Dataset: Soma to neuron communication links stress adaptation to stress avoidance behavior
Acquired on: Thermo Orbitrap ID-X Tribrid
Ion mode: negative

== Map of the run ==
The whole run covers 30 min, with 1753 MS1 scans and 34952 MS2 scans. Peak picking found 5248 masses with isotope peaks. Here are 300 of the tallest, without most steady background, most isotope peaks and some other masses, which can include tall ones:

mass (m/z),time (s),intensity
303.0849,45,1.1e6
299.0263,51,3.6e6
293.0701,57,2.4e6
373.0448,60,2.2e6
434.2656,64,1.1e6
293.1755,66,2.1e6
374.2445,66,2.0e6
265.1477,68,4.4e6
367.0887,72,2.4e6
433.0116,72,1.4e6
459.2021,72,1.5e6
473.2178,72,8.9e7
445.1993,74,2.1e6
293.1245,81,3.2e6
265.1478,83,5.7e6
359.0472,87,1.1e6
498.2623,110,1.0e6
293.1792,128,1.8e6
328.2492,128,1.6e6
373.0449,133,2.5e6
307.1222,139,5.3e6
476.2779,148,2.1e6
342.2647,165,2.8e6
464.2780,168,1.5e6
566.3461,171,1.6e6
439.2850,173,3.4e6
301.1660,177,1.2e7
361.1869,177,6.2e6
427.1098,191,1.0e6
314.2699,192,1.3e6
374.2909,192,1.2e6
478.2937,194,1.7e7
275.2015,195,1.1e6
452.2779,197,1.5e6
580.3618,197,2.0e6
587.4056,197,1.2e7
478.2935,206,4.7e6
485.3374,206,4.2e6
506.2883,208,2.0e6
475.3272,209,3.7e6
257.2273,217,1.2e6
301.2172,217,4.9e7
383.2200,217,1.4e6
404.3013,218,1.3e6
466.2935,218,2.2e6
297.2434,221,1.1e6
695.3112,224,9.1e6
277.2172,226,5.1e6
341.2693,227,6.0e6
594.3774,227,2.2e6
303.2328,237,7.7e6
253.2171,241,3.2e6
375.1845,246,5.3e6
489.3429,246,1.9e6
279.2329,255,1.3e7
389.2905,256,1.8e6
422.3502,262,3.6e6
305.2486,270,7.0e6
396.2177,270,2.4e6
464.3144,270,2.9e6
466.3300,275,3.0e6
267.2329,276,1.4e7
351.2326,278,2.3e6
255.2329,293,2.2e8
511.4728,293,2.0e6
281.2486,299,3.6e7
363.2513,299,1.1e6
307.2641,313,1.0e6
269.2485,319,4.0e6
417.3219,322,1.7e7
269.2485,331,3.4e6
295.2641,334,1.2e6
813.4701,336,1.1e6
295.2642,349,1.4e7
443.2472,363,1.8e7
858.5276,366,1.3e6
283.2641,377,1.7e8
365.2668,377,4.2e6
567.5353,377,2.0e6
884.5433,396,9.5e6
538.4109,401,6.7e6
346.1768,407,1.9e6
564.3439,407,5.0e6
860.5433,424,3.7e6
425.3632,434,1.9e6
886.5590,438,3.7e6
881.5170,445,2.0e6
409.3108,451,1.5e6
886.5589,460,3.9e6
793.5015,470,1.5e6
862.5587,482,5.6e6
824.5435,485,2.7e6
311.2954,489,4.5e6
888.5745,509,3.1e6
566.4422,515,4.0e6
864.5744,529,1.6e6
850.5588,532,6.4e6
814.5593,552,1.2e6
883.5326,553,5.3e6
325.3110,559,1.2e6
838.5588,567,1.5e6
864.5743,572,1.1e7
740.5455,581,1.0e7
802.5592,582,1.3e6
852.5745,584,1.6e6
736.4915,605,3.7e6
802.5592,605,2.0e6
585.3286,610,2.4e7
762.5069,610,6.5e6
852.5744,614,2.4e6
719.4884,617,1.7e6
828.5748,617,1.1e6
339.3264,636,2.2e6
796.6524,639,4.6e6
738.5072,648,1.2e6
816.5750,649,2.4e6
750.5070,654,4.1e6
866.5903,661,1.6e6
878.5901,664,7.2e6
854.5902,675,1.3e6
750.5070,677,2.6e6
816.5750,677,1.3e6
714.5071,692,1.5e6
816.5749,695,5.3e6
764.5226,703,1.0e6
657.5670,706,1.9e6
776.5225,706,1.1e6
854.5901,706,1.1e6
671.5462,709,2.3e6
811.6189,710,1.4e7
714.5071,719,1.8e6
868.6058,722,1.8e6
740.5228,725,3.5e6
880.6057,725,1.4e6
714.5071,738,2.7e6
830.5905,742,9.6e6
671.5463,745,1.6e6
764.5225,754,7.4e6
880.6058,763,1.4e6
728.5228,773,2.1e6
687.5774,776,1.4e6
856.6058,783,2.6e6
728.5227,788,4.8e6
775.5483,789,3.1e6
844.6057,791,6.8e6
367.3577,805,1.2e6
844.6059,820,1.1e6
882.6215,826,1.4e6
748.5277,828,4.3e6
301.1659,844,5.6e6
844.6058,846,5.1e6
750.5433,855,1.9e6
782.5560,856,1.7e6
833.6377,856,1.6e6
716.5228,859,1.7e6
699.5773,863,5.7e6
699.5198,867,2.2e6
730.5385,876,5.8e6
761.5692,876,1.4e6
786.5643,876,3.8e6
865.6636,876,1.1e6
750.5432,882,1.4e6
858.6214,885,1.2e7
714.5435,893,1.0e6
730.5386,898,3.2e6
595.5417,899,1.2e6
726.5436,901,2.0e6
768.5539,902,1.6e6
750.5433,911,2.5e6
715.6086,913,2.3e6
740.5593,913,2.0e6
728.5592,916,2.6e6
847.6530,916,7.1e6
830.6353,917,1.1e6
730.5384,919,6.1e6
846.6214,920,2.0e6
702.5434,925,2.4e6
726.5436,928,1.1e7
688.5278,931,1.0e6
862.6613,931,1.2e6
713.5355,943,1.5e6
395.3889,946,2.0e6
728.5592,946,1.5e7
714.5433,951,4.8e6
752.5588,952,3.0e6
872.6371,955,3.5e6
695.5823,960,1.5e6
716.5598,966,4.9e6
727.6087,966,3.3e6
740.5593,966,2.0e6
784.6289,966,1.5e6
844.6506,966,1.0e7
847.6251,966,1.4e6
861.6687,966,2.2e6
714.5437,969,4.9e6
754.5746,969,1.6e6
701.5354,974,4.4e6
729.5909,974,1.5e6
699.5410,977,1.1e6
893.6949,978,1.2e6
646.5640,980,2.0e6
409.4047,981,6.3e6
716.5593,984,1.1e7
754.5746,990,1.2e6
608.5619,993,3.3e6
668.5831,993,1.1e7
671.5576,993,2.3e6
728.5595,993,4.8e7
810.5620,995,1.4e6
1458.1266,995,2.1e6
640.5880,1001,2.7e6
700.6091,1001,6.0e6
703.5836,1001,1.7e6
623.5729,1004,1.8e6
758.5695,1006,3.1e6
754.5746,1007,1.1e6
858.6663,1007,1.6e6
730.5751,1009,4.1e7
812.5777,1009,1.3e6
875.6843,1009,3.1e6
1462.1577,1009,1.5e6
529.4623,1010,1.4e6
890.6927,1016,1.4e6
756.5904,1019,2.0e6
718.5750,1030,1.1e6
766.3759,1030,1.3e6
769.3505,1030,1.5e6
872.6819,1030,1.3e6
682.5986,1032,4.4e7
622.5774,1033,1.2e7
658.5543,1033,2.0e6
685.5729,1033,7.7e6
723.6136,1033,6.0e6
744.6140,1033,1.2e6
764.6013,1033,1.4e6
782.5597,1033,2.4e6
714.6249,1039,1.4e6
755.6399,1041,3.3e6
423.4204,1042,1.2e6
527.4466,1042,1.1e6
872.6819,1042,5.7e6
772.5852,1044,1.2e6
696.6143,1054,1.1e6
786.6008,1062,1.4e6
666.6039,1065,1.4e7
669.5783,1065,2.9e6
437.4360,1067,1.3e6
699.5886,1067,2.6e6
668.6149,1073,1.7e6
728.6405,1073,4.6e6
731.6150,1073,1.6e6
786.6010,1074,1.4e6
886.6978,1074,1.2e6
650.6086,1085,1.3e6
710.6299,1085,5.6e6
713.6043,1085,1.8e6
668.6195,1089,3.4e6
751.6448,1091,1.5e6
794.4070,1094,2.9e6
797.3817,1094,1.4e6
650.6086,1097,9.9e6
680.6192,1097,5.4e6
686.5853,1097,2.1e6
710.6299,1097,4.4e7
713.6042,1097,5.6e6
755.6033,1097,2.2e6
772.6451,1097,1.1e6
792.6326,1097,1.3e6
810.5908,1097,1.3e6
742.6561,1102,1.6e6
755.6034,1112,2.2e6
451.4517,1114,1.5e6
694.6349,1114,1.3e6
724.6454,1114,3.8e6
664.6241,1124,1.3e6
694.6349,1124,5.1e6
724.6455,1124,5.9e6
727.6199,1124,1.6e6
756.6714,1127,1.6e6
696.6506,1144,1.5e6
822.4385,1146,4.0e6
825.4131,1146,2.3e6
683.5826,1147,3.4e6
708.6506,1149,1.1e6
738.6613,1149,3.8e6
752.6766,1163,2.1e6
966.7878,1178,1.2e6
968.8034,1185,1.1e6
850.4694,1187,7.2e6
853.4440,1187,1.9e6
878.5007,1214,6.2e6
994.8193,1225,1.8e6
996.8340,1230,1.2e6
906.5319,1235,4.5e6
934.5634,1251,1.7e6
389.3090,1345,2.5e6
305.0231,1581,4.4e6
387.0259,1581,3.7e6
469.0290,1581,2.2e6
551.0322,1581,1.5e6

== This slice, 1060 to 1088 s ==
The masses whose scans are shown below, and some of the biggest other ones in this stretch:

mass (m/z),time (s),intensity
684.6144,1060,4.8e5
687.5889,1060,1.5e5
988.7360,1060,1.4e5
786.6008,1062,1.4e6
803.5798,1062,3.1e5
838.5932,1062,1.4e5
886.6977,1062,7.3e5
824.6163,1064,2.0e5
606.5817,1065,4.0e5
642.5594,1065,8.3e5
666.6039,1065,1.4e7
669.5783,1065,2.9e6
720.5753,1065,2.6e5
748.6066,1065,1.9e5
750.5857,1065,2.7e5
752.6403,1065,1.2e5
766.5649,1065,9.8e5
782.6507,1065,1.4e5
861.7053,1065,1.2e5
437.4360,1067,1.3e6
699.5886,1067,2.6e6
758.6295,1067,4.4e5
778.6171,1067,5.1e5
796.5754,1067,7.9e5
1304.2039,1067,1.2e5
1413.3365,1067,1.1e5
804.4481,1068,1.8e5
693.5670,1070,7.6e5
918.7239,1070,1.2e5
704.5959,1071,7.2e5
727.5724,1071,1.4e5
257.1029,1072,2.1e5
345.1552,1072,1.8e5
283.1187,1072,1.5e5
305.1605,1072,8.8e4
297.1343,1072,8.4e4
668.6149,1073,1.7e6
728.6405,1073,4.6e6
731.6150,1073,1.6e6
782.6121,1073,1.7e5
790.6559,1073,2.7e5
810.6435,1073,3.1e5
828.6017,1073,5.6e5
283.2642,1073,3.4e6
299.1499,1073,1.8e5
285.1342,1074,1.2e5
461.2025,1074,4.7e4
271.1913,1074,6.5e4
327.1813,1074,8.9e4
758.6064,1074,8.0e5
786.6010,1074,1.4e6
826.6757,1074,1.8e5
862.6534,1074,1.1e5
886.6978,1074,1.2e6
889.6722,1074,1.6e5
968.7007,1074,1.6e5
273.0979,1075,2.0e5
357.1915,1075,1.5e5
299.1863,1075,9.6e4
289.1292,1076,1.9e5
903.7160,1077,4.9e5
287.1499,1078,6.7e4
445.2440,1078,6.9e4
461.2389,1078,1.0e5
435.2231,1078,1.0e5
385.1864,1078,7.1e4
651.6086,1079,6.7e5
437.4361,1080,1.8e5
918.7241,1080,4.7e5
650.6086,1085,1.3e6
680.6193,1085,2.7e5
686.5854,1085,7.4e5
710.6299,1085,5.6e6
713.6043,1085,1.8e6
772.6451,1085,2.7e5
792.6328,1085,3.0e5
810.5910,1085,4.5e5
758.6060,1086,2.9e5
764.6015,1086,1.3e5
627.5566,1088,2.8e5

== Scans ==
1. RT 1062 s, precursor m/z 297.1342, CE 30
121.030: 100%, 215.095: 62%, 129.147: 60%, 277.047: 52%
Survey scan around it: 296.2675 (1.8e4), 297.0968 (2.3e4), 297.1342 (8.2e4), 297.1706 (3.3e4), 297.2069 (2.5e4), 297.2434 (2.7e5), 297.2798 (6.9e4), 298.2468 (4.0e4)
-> Tentative composition C15H21O6-. This scan alone may not settle the call. The spectrum may be mixed.

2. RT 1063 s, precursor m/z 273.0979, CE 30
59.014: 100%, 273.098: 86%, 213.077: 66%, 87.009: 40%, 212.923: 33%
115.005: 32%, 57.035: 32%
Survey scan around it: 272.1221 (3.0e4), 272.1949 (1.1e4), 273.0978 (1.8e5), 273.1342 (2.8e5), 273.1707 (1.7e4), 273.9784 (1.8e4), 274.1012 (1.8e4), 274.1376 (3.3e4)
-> Composition C12H17O7-; not identified further.
Assigned peaks:
- 273.098 = precursor
- 213.077 = C10H13O5- loss of C2H4O2
- 87.009 = C3H3O3-
- 59.014 = C2H3O2-
- 57.035 = C3H5O-

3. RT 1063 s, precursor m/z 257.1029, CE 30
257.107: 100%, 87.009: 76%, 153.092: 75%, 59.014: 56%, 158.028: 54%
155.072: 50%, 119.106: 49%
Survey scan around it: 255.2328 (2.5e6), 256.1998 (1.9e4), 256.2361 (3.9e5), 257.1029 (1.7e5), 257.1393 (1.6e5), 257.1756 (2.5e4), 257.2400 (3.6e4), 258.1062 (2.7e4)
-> Composition C12H17O6-; not identified further.
Assigned peaks:
- 155.072 = C8H11O3-
- 153.092 = C9H13O2-
- 87.009 = C3H3O3-
- 59.014 = C2H3O2-

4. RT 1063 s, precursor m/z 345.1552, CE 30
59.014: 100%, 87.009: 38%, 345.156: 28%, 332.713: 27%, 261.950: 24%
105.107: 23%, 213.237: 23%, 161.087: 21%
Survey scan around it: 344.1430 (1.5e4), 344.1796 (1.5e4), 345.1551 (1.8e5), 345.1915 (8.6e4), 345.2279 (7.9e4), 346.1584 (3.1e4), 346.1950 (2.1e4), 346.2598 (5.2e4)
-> Composition C16H25O8-; not identified further. This scan alone may not settle the call.
Assigned peaks:
- 345.156 = precursor
- 87.009 = C3H3O3-
- 59.014 = C2H3O2-

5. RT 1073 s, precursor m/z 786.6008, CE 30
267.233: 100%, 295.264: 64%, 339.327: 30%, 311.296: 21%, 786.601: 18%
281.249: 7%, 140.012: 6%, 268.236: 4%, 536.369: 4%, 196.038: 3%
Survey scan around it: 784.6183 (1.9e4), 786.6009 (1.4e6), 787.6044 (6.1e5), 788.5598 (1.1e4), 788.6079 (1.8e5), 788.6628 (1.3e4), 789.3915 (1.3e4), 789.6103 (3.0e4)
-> [M-H]- of PE 39:1, C44H86NO8P (rule-based lipid annotation).
Assigned peaks:
- 786.601 = precursor
- 339.327 = C22H43O2-
- 311.296 = C20H39O2-
- 295.264 = C19H35O2-
- 281.249 = C18H33O2-
- 267.233 = C17H31O2-
- 140.012 = C2H7NO4P-

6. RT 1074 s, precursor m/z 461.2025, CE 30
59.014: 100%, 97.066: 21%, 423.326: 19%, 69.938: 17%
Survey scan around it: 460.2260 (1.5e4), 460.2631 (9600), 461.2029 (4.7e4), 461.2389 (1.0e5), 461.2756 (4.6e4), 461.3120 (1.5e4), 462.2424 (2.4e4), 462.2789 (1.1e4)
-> Tentative composition C21H33O11-. The spectrum may be mixed.
Assigned peaks:
- 97.066 = C6H9O-
- 59.014 = C2H3O2-

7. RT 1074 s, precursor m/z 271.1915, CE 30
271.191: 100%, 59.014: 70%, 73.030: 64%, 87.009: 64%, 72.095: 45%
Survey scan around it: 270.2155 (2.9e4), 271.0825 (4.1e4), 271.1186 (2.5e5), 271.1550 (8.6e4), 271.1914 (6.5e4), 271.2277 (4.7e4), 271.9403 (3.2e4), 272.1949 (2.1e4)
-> Tentative composition C15H27O4-. The spectrum may be mixed.
Assigned peaks:
- 271.191 = precursor
- 87.009 = C3H3O3-
- 73.030 = C3H5O2-
- 59.014 = C2H3O2-

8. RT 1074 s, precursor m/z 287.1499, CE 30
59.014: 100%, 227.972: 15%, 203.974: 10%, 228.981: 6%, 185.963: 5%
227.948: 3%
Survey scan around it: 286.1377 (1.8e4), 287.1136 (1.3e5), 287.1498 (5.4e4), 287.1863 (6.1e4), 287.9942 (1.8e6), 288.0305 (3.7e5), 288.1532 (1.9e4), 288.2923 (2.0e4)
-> Tentative composition C14H23O6-. The spectrum may be mixed.
Assigned peaks:
- 59.014 = C2H3O2-

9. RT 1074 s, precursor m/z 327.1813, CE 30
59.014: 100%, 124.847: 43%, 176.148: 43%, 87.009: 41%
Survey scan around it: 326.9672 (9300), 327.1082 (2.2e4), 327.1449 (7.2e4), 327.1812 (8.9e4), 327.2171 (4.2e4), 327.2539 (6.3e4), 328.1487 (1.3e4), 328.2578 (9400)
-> Tentative composition C17H27O6-. This scan alone may not settle the call. The spectrum may be mixed.
Assigned peaks:
- 87.009 = C3H3O3-
- 59.014 = C2H3O2-

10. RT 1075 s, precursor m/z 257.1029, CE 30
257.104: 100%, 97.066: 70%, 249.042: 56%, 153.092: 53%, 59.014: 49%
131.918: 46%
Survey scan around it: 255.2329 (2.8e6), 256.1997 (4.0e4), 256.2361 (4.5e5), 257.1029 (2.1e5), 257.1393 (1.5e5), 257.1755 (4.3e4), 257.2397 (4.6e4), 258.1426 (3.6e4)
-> Tentative composition C12H17O6-. The spectrum may be mixed.
Structure candidates for C12H18O6 [M-H]-, most likely first:
- 0.18 O=C1OC2(CCCCC2)OC1=CC(O)C(O)CO
- 0.82 other
Assigned peaks:
- 257.104 = precursor
- 153.092 = C9H13O2-
- 97.066 = C6H9O-
- 59.014 = C2H3O2-

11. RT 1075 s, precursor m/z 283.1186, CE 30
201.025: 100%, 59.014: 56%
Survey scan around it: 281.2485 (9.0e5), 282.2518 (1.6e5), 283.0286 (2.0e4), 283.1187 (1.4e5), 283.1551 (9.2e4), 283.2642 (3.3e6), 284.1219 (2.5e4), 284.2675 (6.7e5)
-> Tentative composition C14H19O6-. This scan alone may not settle the call. The spectrum may be mixed.

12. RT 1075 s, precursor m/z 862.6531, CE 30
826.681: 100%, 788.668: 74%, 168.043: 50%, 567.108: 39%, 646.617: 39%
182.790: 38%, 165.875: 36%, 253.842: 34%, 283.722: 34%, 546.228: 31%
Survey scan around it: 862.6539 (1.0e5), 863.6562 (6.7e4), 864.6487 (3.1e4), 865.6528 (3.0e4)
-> Tentative composition C47H93NO10P-. Much of the strong signal is not assigned to this ion.

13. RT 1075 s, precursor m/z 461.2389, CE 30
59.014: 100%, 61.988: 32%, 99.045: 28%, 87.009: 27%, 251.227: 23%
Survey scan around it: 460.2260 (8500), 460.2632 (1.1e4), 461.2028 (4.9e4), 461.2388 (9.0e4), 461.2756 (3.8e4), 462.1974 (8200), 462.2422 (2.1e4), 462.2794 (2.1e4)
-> Tentative composition C22H37O10-. The spectrum may be mixed.
Assigned peaks:
- 99.045 = C5H7O2-
- 87.009 = C3H3O3-
- 59.014 = C2H3O2-

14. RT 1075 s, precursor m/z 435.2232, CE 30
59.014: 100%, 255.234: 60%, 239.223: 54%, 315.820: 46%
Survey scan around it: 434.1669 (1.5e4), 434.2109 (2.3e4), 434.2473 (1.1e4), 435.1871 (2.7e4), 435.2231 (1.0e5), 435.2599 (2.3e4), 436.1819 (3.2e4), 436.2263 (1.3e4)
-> Tentative composition C20H35O10-. This scan alone may not settle the call.
Assigned peaks:
- 255.234 = C16H31O2-
- 59.014 = C2H3O2-

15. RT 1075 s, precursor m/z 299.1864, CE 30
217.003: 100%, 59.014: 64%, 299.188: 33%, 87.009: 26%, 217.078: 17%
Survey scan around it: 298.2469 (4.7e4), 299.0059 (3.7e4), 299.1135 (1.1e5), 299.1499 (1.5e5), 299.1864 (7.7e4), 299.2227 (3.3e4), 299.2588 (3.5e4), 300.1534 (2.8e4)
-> Tentative composition C16H27O5-. This ion alone may not settle the call. The spectrum may be mixed.

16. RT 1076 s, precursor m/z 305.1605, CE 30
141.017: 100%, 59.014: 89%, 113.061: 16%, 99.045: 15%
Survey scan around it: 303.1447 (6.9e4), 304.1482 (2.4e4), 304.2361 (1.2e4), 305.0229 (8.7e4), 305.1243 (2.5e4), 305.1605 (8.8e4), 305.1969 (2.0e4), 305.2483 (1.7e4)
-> Tentative composition C14H25O7-. This scan alone may not settle the call. The spectrum may be mixed.
Assigned peaks:
- 113.061 = C6H9O2-
- 99.045 = C5H7O2-
- 59.014 = C2H3O2-

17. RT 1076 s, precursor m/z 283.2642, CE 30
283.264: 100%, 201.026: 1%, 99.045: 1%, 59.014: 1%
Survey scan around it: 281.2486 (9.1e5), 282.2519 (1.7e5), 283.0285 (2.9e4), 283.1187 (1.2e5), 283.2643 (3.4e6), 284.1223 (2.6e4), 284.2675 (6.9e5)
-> C18H35O2-; most likely C18H36O2 as [M-H]-. No structure assigned. Likely class: Fatty Acyls. This scan alone may not settle the call.
Assigned peaks:
- 283.264 = precursor
- 99.045 = C5H7O2-
- 59.014 = C2H3O2-

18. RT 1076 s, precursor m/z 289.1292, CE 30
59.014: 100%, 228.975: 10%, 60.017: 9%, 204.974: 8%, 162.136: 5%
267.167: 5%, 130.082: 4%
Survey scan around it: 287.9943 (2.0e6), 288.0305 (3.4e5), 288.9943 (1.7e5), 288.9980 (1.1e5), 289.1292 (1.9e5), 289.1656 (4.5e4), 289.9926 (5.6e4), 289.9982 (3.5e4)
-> Tentative composition C13H21O7-. This scan alone may not settle the call. The spectrum may be mixed.
Assigned peaks:
- 59.014 = C2H3O2-

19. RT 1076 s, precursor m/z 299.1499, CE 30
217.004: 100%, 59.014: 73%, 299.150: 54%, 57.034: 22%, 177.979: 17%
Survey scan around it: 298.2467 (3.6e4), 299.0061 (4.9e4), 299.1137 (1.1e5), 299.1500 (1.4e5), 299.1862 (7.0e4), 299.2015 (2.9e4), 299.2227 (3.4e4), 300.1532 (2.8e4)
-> Tentative composition C15H23O6-. This ion alone may not settle the call. The spectrum may be mixed.

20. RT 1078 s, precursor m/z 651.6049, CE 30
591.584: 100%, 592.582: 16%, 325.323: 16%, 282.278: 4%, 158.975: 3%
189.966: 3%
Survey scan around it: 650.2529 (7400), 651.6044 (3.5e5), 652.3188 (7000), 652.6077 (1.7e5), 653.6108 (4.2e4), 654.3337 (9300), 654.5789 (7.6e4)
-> C40H79N2O4-; most likely C38H76N2O2 as [M+CH3COO]-. No structure assigned.
Structure candidates for C38H76N2O2 [M+CH3COO]-, most likely first:
- 0.31 CCCCCCCCCCCCCCCCCC(=O)NCCNC(=O)CCCCCCCCCCCCCCCCC
- 0.69 other
Assigned peaks:
- 591.584 = C38H75N2O2- loss of C2H4O2
- 325.323 = C20H41N2O-

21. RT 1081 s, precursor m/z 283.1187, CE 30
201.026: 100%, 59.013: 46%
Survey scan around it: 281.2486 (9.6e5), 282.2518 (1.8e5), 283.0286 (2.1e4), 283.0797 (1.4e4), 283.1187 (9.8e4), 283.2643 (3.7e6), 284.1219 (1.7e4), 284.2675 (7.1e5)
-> Tentative composition C14H19O6-. This scan alone may not settle the call. The spectrum may be mixed.

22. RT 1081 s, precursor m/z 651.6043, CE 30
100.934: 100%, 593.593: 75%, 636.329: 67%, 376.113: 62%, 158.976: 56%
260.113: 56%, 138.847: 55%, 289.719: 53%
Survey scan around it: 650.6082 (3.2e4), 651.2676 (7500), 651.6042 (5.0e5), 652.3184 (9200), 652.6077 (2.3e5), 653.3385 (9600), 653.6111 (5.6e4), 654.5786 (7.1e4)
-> Reads as inorganic or metal-containing ion.

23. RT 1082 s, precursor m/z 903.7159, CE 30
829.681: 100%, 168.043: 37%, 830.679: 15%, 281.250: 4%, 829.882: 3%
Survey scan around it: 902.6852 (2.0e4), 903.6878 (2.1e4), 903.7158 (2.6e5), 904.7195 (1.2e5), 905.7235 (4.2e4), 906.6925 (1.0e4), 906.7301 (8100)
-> Tentatively the lipid SM 43:1;O3 (C48H97N2O7P, [M+CH3COO]-).
Assigned peaks:
- 829.681 = C47H94N2O7P- loss of C3H6O2
- 168.043 = C4H11NO4P-

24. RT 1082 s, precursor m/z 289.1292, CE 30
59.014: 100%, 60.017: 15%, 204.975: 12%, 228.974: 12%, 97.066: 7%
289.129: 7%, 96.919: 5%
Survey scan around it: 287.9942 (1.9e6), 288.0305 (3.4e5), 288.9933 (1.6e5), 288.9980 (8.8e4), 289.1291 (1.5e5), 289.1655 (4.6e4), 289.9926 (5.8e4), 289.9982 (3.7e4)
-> Tentative composition C13H21O7-. This scan alone may not settle the call. The spectrum may be mixed.
Assigned peaks:
- 289.129 = precursor
- 97.066 = C6H9O-
- 59.014 = C2H3O2-

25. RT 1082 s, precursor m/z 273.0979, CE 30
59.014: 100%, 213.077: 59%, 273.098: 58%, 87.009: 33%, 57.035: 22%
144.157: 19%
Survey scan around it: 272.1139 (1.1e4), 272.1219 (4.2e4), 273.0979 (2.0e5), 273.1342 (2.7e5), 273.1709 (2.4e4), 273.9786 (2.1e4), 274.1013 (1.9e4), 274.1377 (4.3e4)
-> Composition C12H17O7-; not identified further.
Assigned peaks:
- 273.098 = precursor
- 213.077 = C10H13O5- loss of C2H4O2
- 87.009 = C3H3O3-
- 59.014 = C2H3O2-
- 57.035 = C3H5O-

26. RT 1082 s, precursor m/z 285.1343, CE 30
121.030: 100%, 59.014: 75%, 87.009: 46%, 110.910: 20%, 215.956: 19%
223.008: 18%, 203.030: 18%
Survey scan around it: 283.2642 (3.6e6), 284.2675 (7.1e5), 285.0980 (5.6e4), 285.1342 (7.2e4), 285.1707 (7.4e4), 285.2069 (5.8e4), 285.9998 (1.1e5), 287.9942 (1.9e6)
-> Composition C14H21O6-; not identified further. This scan alone may not settle the call. The spectrum may be mixed.
Assigned peaks:
- 121.030 = C7H5O2-
- 87.009 = C3H3O3-
- 59.014 = C2H3O2-

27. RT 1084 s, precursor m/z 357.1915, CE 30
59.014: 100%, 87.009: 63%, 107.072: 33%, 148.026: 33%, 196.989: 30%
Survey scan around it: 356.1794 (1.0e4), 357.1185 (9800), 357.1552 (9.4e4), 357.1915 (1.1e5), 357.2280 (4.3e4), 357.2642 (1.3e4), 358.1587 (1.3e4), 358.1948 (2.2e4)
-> Composition C18H29O7-; not identified further.
Assigned peaks:
- 87.009 = C3H3O3-
- 59.014 = C2H3O2-

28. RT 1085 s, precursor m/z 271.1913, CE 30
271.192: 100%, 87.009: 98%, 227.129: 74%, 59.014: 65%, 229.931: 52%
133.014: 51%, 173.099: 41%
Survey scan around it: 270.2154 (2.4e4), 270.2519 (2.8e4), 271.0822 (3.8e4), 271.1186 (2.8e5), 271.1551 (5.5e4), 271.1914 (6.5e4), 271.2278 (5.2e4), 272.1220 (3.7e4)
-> Composition C15H27O4-; not identified further.
Assigned peaks:
- 271.192 = precursor
- 227.129 = C12H19O4- loss of C3H8
- 87.009 = C3H3O3-
- 59.014 = C2H3O2-

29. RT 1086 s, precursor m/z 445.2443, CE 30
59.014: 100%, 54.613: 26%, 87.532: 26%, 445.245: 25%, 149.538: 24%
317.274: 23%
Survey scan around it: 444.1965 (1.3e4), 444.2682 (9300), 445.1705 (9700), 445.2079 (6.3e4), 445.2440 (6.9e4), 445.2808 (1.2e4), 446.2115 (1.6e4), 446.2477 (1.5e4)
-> Tentative composition C22H37O9-. This scan alone may not settle the call. The spectrum may be mixed.
Assigned peaks:
- 445.245 = precursor
- 59.014 = C2H3O2-

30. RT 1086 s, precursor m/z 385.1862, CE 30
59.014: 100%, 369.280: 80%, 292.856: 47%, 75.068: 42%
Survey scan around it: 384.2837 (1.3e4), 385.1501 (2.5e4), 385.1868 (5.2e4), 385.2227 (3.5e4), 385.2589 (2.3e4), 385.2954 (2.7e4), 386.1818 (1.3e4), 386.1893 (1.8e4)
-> Tentative composition C19H29O8-. This scan alone may not settle the call. Much of the strong signal is not assigned to this ion. The spectrum may be mixed.

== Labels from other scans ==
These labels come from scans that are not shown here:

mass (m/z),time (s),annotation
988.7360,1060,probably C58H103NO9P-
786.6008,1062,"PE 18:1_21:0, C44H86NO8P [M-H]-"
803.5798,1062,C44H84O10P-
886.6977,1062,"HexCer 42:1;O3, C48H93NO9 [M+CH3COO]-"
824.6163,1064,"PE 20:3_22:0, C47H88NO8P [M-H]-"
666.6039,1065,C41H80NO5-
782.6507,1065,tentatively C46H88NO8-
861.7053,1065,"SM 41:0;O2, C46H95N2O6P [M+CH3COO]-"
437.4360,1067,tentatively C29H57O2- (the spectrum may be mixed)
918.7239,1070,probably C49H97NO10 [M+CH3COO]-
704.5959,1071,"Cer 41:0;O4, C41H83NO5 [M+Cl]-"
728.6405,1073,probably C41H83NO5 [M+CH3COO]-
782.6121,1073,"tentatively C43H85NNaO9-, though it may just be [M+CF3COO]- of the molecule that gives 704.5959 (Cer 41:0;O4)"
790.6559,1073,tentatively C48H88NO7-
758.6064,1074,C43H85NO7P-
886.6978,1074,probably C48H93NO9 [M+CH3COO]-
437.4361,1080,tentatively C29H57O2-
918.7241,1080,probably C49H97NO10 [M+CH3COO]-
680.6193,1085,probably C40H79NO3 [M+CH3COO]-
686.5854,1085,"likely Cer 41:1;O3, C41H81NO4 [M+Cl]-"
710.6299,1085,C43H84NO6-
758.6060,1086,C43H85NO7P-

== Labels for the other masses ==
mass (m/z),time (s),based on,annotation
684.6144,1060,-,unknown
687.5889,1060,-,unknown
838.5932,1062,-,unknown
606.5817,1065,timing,probably [M-H]- of the molecule that gives 666.6039 (C39H77NO3)
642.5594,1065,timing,probably [M+Cl]- of the molecule that gives 666.6039 (C39H77NO3)
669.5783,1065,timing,probably [M+NO3]- of the molecule that gives 666.6039 (C39H77NO3)
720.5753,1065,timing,probably [M+CF3COO]- of the molecule that gives 666.6039 (C39H77NO3)
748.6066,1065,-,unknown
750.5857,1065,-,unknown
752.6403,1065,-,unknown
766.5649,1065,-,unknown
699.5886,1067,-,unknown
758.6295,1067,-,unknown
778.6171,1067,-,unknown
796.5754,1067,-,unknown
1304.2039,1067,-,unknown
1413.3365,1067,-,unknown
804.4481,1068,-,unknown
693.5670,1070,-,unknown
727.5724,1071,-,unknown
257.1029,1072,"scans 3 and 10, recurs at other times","C12H17O6- (perhaps background, or a peak's tail)"
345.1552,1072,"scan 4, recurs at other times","probably C16H25O8- (perhaps background, or a peak's tail)"
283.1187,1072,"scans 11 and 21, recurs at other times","tentatively C14H19O6- (the spectrum may be mixed) (perhaps background, or a peak's tail)"
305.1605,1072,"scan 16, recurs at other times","tentatively C14H25O7- (the spectrum may be mixed) (perhaps background, or a peak's tail)"
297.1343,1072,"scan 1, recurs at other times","tentatively C15H21O6- (the spectrum may be mixed) (perhaps background, or a peak's tail)"
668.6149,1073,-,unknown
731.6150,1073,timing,probably [M+NO3]- of the molecule that gives 704.5959 (Cer 41:0;O4)
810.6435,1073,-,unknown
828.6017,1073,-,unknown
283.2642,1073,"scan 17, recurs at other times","probably C18H36O2 [M-H]- (perhaps background, or a peak's tail)"
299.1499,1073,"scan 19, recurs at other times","tentatively C15H23O6- (the spectrum may be mixed) (perhaps background, or a peak's tail)"
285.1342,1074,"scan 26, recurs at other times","probably C14H21O6- (the spectrum may be mixed) (perhaps background, or a peak's tail)"
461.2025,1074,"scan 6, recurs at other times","tentatively C21H33O11- (the spectrum may be mixed) (perhaps background, or a peak's tail)"
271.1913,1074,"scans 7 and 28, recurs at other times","tentatively C15H27O4- (the spectrum may be mixed) (perhaps background, or a peak's tail)"
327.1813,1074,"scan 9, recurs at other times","tentatively C17H27O6- (the spectrum may be mixed) (perhaps background, or a peak's tail)"
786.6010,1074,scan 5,"PE 39:1, C44H86NO8P [M-H]-"
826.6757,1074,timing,probably [M-H]- of the molecule that gives 886.6978 (C48H93NO9)
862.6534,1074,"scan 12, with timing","tentatively C47H93NO10P- (the spectrum may be mixed), though it may just be [M+Cl]- of the molecule that gives 886.6978 (C48H93NO9)"
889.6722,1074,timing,probably [M+NO3]- of the molecule that gives 886.6978 (C48H93NO9)
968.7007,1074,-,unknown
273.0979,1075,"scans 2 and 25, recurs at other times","C12H17O7- (perhaps background, or a peak's tail)"
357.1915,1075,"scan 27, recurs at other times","C18H29O7- (perhaps background, or a peak's tail)"
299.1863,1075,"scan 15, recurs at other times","tentatively C16H27O5- (the spectrum may be mixed) (perhaps background, or a peak's tail)"
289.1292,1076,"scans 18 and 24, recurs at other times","tentatively C13H21O7- (the spectrum may be mixed) (perhaps background, or a peak's tail)"
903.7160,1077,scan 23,"tentatively SM 43:1;O3, C48H97N2O7P [M+CH3COO]-"
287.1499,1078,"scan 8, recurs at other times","tentatively C14H23O6- (the spectrum may be mixed) (perhaps background, or a peak's tail)"
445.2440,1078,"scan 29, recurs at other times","tentatively C22H37O9- (the spectrum may be mixed) (perhaps background, or a peak's tail)"
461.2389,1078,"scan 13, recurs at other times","tentatively C22H37O10- (the spectrum may be mixed) (perhaps background, or a peak's tail)"
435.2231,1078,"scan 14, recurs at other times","tentatively C20H35O10- (perhaps background, or a peak's tail)"
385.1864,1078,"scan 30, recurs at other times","tentatively C19H29O8- (the spectrum may be mixed) (perhaps background, or a peak's tail)"
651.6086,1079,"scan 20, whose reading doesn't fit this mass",unknown
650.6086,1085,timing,probably [M-H]- of the molecule that gives 686.5854 (likely Cer 41:1;O3)
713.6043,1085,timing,probably [M+NO3]- of the molecule that gives 686.5854 (likely Cer 41:1;O3)
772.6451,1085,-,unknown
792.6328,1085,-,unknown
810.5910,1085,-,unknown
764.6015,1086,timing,probably [M+CF3COO]- of the molecule that gives 686.5854 (likely Cer 41:1;O3)
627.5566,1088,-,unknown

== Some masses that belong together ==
- At 1065 s, 5 masses probably come from one molecule, C39H77NO3: 666.6039 [M+CH3COO]-, 606.5817 [M-H]-, 642.5594 [M+Cl]-, 669.5783 [M+NO3]- and 720.5753 [M+CF3COO]-.
- At 1071 s, 2 masses probably come from one molecule, Cer 41:0;O4 (C41H83NO5): 704.5959 [M+Cl]- and 731.6150 [M+NO3]-.
- At 1074 s, 3 masses probably come from one molecule, C48H93NO9: 886.6978 [M+CH3COO]-, 826.6757 [M-H]- and 889.6722 [M+NO3]-.
- At 1085 s, 4 masses probably come from one molecule, likely Cer 41:1;O3 (C41H81NO4): 686.5854 [M+Cl]-, 650.6086 [M-H]-, 713.6043 [M+NO3]- and 764.6015 [M+CF3COO]-.